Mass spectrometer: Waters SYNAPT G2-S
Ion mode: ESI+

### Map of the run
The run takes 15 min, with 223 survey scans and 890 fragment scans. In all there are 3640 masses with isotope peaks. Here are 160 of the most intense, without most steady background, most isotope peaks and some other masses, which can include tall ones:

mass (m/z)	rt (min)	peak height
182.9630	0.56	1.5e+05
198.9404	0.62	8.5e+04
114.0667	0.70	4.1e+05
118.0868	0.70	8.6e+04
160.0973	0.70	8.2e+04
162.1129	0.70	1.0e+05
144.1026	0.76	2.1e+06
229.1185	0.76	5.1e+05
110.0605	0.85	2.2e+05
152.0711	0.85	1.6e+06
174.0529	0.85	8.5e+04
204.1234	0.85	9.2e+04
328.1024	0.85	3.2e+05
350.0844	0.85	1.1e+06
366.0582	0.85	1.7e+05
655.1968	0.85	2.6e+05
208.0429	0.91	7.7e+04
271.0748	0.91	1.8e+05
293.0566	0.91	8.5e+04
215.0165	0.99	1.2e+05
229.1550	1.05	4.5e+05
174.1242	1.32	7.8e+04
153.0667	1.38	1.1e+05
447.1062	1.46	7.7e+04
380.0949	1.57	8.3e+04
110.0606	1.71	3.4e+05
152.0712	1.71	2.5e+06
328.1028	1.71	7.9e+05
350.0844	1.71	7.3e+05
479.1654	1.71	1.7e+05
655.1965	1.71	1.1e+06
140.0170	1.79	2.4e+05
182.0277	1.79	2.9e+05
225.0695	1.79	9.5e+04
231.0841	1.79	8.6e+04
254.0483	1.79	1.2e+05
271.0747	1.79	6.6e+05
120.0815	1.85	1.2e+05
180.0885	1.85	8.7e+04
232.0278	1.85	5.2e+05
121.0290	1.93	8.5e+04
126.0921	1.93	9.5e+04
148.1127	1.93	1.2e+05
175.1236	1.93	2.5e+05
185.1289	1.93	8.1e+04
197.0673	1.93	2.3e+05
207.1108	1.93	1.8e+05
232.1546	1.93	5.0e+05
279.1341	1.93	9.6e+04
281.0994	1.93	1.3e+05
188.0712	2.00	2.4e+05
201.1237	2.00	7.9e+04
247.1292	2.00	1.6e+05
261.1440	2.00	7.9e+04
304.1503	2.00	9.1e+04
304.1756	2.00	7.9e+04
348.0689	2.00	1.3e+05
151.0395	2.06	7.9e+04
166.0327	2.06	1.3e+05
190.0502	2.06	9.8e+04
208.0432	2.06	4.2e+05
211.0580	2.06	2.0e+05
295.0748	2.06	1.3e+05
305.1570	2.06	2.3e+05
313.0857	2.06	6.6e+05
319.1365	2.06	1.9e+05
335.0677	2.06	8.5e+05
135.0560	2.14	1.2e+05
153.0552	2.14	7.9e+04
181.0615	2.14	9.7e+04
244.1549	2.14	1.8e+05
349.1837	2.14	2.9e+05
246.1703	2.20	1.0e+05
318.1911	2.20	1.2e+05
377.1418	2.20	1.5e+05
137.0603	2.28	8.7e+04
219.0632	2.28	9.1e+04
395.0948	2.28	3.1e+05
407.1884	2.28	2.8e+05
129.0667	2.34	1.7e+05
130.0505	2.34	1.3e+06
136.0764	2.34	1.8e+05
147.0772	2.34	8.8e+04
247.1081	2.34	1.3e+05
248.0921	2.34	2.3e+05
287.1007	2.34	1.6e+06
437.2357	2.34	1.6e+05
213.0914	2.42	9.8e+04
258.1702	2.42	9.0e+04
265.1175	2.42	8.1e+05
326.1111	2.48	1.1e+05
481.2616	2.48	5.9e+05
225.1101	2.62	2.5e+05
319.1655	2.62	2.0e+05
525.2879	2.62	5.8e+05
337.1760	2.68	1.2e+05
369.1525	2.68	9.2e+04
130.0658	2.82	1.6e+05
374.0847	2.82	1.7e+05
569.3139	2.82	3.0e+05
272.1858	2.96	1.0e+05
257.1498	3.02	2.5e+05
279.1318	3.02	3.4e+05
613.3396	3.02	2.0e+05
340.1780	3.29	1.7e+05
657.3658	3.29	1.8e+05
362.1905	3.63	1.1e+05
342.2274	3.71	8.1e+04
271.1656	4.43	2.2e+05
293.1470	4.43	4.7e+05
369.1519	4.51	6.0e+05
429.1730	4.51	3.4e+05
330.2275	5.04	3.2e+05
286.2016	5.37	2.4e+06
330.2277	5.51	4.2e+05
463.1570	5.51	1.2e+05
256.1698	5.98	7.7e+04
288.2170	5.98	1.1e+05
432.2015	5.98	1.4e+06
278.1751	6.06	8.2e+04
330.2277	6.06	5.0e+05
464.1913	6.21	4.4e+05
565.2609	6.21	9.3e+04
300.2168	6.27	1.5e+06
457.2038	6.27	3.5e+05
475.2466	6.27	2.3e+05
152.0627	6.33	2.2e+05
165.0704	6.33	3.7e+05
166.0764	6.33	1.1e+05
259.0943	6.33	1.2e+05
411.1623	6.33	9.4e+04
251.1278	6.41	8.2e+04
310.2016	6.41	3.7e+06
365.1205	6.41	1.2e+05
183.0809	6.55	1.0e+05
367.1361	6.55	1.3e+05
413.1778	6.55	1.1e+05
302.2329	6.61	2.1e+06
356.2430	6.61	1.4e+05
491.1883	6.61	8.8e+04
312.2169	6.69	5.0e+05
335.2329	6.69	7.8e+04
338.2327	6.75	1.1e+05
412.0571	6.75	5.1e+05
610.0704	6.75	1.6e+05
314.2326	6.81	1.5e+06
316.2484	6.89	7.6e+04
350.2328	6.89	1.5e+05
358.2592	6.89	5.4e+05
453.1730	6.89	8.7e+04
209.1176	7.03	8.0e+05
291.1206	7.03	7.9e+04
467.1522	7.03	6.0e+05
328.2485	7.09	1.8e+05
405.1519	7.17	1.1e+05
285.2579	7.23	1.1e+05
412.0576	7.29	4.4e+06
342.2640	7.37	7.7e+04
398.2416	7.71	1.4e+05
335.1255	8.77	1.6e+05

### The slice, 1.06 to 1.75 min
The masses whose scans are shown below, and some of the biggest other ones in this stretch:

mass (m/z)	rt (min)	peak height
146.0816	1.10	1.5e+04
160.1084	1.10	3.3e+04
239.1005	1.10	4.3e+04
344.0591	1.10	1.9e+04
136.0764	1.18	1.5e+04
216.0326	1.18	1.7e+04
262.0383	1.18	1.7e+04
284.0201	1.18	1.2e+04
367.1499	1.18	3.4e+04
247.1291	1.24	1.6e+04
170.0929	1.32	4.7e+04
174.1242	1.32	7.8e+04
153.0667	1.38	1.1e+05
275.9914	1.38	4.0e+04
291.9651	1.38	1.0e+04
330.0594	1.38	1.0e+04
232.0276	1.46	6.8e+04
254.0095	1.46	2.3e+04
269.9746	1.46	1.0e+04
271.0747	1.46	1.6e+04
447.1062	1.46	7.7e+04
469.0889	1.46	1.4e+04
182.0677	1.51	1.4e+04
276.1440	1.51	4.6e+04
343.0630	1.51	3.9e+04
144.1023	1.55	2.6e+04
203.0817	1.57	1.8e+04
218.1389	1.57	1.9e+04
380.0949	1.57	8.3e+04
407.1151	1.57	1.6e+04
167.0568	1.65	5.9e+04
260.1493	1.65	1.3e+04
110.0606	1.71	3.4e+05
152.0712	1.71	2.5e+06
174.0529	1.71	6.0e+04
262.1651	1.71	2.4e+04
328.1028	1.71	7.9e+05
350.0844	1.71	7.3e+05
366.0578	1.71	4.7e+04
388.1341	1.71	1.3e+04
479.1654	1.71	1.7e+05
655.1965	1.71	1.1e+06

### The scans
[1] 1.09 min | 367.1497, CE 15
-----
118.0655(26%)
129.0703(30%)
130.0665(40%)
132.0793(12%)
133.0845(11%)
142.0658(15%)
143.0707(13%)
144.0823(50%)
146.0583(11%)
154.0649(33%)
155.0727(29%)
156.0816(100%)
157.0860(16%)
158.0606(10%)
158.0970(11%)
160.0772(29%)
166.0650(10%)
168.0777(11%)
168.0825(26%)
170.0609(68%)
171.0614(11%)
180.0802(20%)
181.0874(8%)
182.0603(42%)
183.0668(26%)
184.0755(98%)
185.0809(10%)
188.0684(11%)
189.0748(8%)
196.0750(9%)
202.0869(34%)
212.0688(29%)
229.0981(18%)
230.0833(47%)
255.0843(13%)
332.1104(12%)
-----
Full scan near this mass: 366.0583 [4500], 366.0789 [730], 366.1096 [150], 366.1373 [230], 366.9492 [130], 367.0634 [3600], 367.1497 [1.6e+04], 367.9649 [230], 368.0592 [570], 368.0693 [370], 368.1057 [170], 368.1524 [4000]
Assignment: The ion at 184.0755 would be the monomer if this is a proton-bound dimer. By mass alone: 158.0970 C11H12N+, 156.0816 C11H10N+, 142.0658 C10H8N+, 129.0703 C10H9+, 118.0655 C8H8N+. Formula candidates: C17H23N2O7+ 0.37. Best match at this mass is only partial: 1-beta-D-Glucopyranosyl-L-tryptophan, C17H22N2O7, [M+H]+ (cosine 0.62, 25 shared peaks).

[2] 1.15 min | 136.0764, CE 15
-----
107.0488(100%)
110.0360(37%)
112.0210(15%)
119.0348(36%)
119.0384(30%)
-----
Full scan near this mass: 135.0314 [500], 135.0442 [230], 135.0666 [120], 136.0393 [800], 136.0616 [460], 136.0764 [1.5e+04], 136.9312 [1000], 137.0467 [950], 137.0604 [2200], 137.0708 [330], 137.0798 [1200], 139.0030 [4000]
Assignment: Tentative composition C8H10NO+. Some main peaks are unassigned, so the spectrum may be mixed.

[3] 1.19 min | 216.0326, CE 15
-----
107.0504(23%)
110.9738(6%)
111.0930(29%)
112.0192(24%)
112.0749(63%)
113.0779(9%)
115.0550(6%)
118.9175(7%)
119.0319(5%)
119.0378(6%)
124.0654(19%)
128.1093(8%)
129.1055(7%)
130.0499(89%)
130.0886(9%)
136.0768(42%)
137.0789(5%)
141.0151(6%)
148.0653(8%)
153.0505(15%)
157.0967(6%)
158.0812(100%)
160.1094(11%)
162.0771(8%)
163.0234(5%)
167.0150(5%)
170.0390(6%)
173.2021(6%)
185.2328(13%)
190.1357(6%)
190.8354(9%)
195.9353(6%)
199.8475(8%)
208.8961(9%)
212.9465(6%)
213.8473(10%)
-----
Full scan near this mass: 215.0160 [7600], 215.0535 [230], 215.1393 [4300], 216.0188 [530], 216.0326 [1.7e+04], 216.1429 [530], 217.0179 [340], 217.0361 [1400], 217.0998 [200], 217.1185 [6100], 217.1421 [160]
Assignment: Tentative composition C8H10NO4S+. A better scan would help confirm this. Estimated probability 0.82.
Assigned peaks:
107.0504 C7H7O+ (CH3NO3S lost)
110.9738 CH3O4S+ (C7H7N lost)
112.0749 C6H10NO+ (C2O3S lost)
130.0499 C5H8NO3+ (C3H2OS lost)
136.0768 C8H10NO+ (SO3 lost)

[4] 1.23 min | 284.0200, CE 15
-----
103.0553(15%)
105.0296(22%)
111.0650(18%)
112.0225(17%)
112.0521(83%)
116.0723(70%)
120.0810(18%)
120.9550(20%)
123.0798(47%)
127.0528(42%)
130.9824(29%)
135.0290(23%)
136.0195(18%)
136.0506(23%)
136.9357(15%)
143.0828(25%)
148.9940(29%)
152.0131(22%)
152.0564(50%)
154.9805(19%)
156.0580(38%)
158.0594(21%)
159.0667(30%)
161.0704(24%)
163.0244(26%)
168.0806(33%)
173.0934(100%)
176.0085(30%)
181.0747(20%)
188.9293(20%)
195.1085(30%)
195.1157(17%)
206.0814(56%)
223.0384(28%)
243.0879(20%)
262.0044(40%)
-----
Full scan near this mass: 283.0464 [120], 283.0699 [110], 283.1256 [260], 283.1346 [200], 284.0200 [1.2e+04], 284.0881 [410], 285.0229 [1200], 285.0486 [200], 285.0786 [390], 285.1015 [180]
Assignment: Ion formula C9H11NNaO6S+; adduct and structure open. Another ion of the same compound would help confirm this. Some main peaks are unassigned, so the spectrum may be mixed.

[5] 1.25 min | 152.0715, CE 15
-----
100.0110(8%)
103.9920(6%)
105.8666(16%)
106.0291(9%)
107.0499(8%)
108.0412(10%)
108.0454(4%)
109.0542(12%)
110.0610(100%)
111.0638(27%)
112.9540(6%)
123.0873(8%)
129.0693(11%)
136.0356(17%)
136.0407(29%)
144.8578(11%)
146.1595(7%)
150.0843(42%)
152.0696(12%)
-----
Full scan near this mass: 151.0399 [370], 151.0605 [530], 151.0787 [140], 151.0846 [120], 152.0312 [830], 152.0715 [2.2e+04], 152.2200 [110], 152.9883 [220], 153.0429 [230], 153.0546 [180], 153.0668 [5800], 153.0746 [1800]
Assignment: Tentative composition C8H10NO2+. May be an in-source fragment. Some main peaks are unassigned, so the spectrum may be mixed.

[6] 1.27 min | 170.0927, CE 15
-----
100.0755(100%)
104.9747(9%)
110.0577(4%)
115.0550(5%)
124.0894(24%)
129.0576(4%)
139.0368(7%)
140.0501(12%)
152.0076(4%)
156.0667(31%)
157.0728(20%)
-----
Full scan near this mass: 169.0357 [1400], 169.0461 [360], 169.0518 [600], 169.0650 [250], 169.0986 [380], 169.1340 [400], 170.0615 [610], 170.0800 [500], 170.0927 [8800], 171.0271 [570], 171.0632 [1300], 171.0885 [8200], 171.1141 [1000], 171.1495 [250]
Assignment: Ion C7H12N3O2+, likely [M+H]+ of C7H11N3O2; structure open. A better scan would help confirm this. Estimated probability 0.87.
Assigned peaks:
100.0755 C5H10NO+ (C2H2N2O lost)

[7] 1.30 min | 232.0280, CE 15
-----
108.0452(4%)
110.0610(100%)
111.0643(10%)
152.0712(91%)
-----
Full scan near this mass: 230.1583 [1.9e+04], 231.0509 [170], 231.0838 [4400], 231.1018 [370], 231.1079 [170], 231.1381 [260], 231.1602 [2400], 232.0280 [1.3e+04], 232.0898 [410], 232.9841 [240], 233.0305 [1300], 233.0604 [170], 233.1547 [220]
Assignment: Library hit: Paracetamol sulfate; C8H9NO5S; [M+H]+; c1(OS(=O)(=O)O)ccc(NC(C)=O)cc1. Class: Organic sulfuric acids and derivatives.
Assigned peaks:
108.0452 C6H6NO+ (C2H4O4S lost)
110.0610 C6H8NO+ (C2H2O4S lost)
152.0712 C8H10NO2+ (*Oc1ccc(NC(C)=O)cc1)

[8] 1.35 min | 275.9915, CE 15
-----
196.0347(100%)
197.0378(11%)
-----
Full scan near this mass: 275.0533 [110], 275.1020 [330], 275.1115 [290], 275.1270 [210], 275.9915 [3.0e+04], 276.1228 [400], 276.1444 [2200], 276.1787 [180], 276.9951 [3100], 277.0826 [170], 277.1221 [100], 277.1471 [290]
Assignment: Elutes with scan 7, and together they fit one molecule, C8H9NO5S, as [M+H]+ there and [M+2Na-H]+ here. Going by this scan only: Precursor loses SO3 to 196.0347. Formula: undetermined. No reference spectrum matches.

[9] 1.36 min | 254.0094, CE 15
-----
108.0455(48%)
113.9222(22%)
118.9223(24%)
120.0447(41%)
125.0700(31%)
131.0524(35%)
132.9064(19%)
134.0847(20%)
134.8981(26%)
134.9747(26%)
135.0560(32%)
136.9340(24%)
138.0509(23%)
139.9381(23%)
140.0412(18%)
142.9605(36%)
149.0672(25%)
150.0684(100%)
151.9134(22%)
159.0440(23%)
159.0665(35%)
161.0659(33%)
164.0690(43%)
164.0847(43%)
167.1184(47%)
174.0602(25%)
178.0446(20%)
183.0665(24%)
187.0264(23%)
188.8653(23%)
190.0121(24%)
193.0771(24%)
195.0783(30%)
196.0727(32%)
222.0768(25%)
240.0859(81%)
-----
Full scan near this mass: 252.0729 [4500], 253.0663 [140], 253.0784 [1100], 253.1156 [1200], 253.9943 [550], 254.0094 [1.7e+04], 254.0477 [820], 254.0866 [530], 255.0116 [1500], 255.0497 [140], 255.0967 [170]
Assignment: Comes out with scan 7, and the two masses fit one molecule, C8H9NO5S, as [M+H]+ there and [M+Na]+ here. The ion is then C8H9NNaO5S+.

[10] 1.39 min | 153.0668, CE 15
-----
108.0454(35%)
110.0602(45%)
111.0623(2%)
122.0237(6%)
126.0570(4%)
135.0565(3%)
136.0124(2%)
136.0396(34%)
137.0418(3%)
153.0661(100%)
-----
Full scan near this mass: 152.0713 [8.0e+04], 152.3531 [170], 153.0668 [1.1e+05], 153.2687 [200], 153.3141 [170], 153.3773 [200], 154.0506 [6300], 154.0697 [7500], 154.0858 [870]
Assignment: [M+H]+ of C7H8N2O2, probably N1-Methyl-2-pyridone-5-carboxamide, Cn1cc(C(N)=O)ccc1=O. Estimated probability 0.83. Likely class: Pyridines and derivatives.
Assigned peaks:
108.0454 C6H6NO+ (CH3NO lost)
110.0602 C6H8NO+ (HNCO lost)
122.0237 C6H4NO2+ (CH5N lost)
135.0565 C7H7N2O+ (H2O lost)
136.0396 C7H6NO2+ (NH3 lost)
153.0661 C7H9N2O2+ (precursor)
Candidates for C7H8N2O2 [M+H]+, with the chance of each:
N1-Methyl-2-pyridone-5-carboxamide, Cn1cc(C(N)=O)ccc1=O (83%)
other (17%)

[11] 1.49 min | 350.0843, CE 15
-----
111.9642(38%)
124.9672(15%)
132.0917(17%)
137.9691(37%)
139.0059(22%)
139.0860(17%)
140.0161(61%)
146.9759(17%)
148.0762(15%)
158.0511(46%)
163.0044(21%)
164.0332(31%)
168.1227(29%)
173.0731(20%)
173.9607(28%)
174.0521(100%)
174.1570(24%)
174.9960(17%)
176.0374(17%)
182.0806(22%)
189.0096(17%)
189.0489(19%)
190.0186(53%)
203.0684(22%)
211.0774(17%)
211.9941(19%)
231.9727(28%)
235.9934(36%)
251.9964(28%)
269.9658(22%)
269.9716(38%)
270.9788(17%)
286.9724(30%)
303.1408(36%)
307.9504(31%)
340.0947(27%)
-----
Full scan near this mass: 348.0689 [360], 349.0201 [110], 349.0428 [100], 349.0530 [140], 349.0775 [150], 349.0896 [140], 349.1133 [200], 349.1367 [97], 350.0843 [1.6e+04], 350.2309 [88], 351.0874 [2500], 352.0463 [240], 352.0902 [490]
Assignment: Tentative composition C14H17NNaO8+. A better scan would help confirm this. Some main peaks are unassigned, so the spectrum may be mixed.

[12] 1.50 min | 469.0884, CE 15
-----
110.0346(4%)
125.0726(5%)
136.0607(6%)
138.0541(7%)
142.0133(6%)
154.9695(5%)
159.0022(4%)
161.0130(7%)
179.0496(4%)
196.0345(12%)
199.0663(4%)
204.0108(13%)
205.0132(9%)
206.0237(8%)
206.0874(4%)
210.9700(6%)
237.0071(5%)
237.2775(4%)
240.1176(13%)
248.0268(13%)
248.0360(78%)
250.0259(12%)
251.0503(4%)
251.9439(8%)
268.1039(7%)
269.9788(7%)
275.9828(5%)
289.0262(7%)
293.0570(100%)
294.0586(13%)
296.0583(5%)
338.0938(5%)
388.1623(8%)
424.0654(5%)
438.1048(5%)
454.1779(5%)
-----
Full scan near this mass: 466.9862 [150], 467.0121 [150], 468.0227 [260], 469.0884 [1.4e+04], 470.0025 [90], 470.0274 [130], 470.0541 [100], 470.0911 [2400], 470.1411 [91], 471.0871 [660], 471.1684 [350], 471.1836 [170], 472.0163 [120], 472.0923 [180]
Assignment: Ion C17H22N2NaO10S+, likely [M+Na]+ of C17H22N2O10S; structure open. Estimated probability 0.90. Likely class: Carboxylic acids and derivatives. Another ion of the same compound would help confirm this.
Assigned peaks:
136.0607 C4H10NO4+
142.0133 C5H4NO4+
154.9695 C2N2NaO5+
237.0071 C7H9O7S+
268.1039 C9H18NO8+
275.9828 C8H6NO8S+ (C9H16NNaO2 lost)
289.0262 C11H10N2NaO4S+ (C6H12O6 lost)
293.0570 C11H14N2NaO4S+ (C6H8O6 lost)
424.0654 C16H19NNaO9S+ (CH3NO lost)

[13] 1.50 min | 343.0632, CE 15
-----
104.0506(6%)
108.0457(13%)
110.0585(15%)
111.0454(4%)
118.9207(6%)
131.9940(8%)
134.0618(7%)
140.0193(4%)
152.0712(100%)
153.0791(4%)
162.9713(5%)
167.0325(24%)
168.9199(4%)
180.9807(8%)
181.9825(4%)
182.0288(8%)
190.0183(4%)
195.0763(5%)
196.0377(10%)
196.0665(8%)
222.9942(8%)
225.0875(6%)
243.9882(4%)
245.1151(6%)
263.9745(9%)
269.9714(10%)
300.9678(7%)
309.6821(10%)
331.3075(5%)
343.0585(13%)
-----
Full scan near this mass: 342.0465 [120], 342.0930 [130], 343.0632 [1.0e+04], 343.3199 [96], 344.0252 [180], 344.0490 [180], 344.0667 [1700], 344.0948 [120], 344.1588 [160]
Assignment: Precursor loses C6H8O6 to 167.0325. By mass alone: 108.0457 C6H6NO+, 104.0506 C7H6N+. Formula: undetermined. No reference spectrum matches.

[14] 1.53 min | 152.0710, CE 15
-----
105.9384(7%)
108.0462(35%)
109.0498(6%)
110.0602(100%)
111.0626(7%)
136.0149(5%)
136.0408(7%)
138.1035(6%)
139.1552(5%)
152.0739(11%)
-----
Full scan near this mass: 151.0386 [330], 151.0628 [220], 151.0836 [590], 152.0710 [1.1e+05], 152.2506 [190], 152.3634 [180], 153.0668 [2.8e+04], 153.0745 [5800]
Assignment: Ion C8H10NO2+, likely [M+H]+ of C8H9NO2; structure open. A better scan would help confirm this. Estimated probability 0.70.
Assigned peaks:
110.0602 C6H8NO+ (C2H2O lost)
136.0408 C7H6NO2+ (CH4 lost)
Candidates for C8H9NO2 [M+H]+, with the chance of each:
Acetaminophen, CC(=O)Nc1ccc(O)cc1 (14%)
other (86%)

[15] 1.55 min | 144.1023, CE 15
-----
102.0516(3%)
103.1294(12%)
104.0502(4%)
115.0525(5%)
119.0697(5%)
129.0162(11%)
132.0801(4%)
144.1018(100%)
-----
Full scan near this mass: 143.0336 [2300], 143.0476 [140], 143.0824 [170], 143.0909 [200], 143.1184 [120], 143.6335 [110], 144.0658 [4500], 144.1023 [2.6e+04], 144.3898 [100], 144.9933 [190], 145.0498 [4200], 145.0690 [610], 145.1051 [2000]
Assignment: Tentative composition C7H14NO2+. A better scan would help confirm this.

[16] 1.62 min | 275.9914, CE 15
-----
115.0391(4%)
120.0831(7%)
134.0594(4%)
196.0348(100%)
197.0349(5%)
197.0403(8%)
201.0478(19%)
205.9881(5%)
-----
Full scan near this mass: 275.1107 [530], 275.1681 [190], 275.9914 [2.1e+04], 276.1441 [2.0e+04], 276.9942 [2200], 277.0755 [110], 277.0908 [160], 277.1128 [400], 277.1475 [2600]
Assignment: This mass peaks at the same time as that of scan 7, and the two masses fit one molecule, C8H9NO5S, as [M+H]+ there and [M+2Na-H]+ here. From this scan alone: Precursor loses SO3 to 196.0348. Formula: undetermined. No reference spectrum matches. The spectrum may be mixed.

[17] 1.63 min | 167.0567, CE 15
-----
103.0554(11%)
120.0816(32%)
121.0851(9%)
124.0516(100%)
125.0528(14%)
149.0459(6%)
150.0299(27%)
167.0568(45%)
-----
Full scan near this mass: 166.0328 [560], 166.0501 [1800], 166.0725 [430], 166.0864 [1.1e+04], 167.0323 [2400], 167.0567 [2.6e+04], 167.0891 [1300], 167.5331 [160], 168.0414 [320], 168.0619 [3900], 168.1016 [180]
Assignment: Ion C6H7N4O2+, likely [M+H]+ of C6H6N4O2; structure open. Estimated probability 1.00. Likely class: Imidazopyrimidines.
Assigned peaks:
124.0516 C5H6N3O+ (HNCO lost)
149.0459 C6H5N4O+ (H2O lost)
150.0299 C6H4N3O2+ (NH3 lost)
167.0568 C6H7N4O2+ (precursor)
Candidates for C6H6N4O2 [M+H]+, with the chance of each:
7-methylxanthine, Cn1cnc2nc(O)nc(O)c21 (49%)
3-Methylxanthine, Cn1c(=O)[nH]c(=O)c2[nH]cnc21 (7%)
9-Methylxanthine, Cn1cnc2c(=O)[nH]c(=O)[nH]c21 (4%)
other (40%)

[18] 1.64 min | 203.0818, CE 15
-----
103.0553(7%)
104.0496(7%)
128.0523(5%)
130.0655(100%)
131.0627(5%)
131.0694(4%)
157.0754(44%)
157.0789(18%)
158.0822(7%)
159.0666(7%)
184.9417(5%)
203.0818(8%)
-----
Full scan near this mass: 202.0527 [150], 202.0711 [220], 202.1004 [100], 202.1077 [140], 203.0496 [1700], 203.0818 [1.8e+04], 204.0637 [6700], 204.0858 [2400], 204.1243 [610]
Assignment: Ion C11H11N2O2+, likely [M+H]+ of C11H10N2O2; structure open. A better scan would help confirm this. Estimated probability 0.84.
Assigned peaks:
103.0553 C8H7+ (C3H4N2O2 lost)
104.0496 C7H6N+ (C4H5NO2 lost)
130.0655 C9H8N+ (C2H3NO2 lost)
157.0754 C10H9N2+ (CH2O2 lost)
203.0818 C11H11N2O2+ (precursor)
Candidates for C11H10N2O2 [M+H]+, with the chance of each:
Imino-tryptophan, N=C(Cc1c[nH]c2ccccc12)C(=O)O (9%)
2-(1H-1,4-benzodiazepin-3-yl)acetic acid, O=C(O)CC1=CNc2ccccc2C=N1 (3%)
other (88%)

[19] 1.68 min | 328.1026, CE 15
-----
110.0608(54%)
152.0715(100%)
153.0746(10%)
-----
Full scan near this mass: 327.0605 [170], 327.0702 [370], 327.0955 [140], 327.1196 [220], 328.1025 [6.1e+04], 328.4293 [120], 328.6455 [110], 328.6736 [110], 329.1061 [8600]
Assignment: Elutes with scan 11, and together they fit one molecule, C14H17NO8, as [M+Na]+ there and [M+H]+ here. [M+H]+ of C14H17NO8; a weak lead is CC(=O)Nc1ccccc1OC1OC(C(=O)O)C(O)C(O)C1O or something close to it. Estimated probability 0.52. Likely class: Organooxygen compounds.
Assigned peaks:
110.0608 C6H8NO+
152.0715 C8H10NO2+ (C6H8O6 lost)
Candidates for C14H17NO8 [M+H]+, with the chance of each:
CC(=O)Nc1ccccc1OC1OC(C(=O)O)C(O)C(O)C1O (41%)
Acetaminophen glucuronide, CC(=O)Nc1ccc(OC2OC(C(=O)O)C(O)C(O)C2O)cc1 (11%)
CC(=O)Nc1ccc(OC(=O)C2OC(O)C(O)C(O)C2O)cc1 (4%)
other (44%)

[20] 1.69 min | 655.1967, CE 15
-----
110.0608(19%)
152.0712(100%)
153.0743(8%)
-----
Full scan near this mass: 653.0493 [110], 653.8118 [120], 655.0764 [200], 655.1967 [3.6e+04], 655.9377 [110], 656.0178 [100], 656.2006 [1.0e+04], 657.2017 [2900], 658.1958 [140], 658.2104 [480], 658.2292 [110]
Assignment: Comes out with scan 19, and the two masses fit one molecule, C14H17NO8, as [M+H]+ there and [2M+H]+ here. So this ion is probably C28H35N2O16+.
Assigned peaks:
110.0608 C6H8NO+
152.0712 C8H10NO2+

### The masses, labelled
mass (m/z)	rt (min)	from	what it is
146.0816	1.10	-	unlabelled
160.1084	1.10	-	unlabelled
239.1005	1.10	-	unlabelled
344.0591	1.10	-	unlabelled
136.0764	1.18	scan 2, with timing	C8H10NO+, probably an in-source fragment of the molecule that gives 216.0326 (tentatively C8H10NO4S+)
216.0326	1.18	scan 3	tentatively C8H10NO4S+
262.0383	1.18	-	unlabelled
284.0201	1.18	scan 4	probably C9H11NNaO6S+ (the spectrum may be mixed)
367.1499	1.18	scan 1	unlabelled
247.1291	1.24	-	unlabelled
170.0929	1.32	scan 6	probably C7H11N3O2 [M+H]+
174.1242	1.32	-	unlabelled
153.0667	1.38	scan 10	likely N1-Methyl-2-pyridone-5-carboxamide, C7H8N2O2 [M+H]+
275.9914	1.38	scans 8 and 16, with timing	probably [M+2Na-H]+ of the molecule that gives 232.0276 (putatively Paracetamol sulfate)
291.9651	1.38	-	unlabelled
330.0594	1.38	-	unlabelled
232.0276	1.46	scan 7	putatively Paracetamol sulfate, C8H9NO5S [M+H]+
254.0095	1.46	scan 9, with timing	probably [M+Na]+ of the molecule that gives 232.0276 (putatively Paracetamol sulfate)
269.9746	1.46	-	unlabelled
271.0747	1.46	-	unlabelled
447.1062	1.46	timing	probably [M+H]+ of the molecule that gives 469.0889 (C17H22N2O10S)
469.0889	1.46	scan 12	probably C17H22N2O10S [M+Na]+
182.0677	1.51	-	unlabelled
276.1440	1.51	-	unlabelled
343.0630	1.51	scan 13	unlabelled
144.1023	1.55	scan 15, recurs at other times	tentatively C7H14NO2+ (perhaps background, or a peak's tail)
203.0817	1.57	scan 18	probably C11H10N2O2 [M+H]+
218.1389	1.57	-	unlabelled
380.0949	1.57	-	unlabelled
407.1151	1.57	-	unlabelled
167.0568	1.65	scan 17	probably C6H6N4O2 [M+H]+
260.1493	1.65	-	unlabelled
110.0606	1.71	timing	probably an in-source fragment of the molecule that gives 328.1028 (tentatively CC(=O)Nc1ccccc1OC1OC(C(=O)O)C(O)C(O)C1O or an isomer)
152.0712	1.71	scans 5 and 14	probably C8H9NO2 [M+H]+
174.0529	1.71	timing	probably [M+Na]+ of the molecule that gives 152.0712 (C8H9NO2)
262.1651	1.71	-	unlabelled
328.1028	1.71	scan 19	tentatively CC(=O)Nc1ccccc1OC1OC(C(=O)O)C(O)C(O)C1O or an isomer, C14H17NO8 [M+H]+
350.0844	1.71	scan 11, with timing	probably [M+Na]+ of the molecule that gives 328.1028 (tentatively CC(=O)Nc1ccccc1OC1OC(C(=O)O)C(O)C(O)C1O or an isomer)
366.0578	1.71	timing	probably [M+K]+ of the molecule that gives 328.1028 (tentatively CC(=O)Nc1ccccc1OC1OC(C(=O)O)C(O)C(O)C1O or an isomer)
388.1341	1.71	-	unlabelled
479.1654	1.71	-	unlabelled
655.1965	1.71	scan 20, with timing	probably [2M+H]+ of the molecule that gives 328.1028 (tentatively CC(=O)Nc1ccccc1OC1OC(C(=O)O)C(O)C(O)C1O or an isomer)

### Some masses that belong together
- At 1.46 min, 3 masses probably come from one molecule, putatively Paracetamol sulfate (C8H9NO5S): 232.0276 [M+H]+, 254.0095 [M+Na]+ and 275.9914 [M+2Na-H]+.
- At 1.46 min, 2 masses probably come from one molecule, C17H22N2O10S: 469.0889 [M+Na]+ and 447.1062 [M+H]+.
- At 1.71 min, 5 masses probably come from one molecule, tentatively CC(=O)Nc1ccccc1OC1OC(C(=O)O)C(O)C(O)C1O or an isomer (C14H17NO8): 328.1028 [M+H]+, 350.0844 [M+Na]+, 366.0578 [M+K]+, 655.1965 [2M+H]+ and 110.0606 fragment.
- At 1.71 min, 2 masses probably come from one molecule, C8H9NO2: 152.0712 [M+H]+ and 174.0529 [M+Na]+.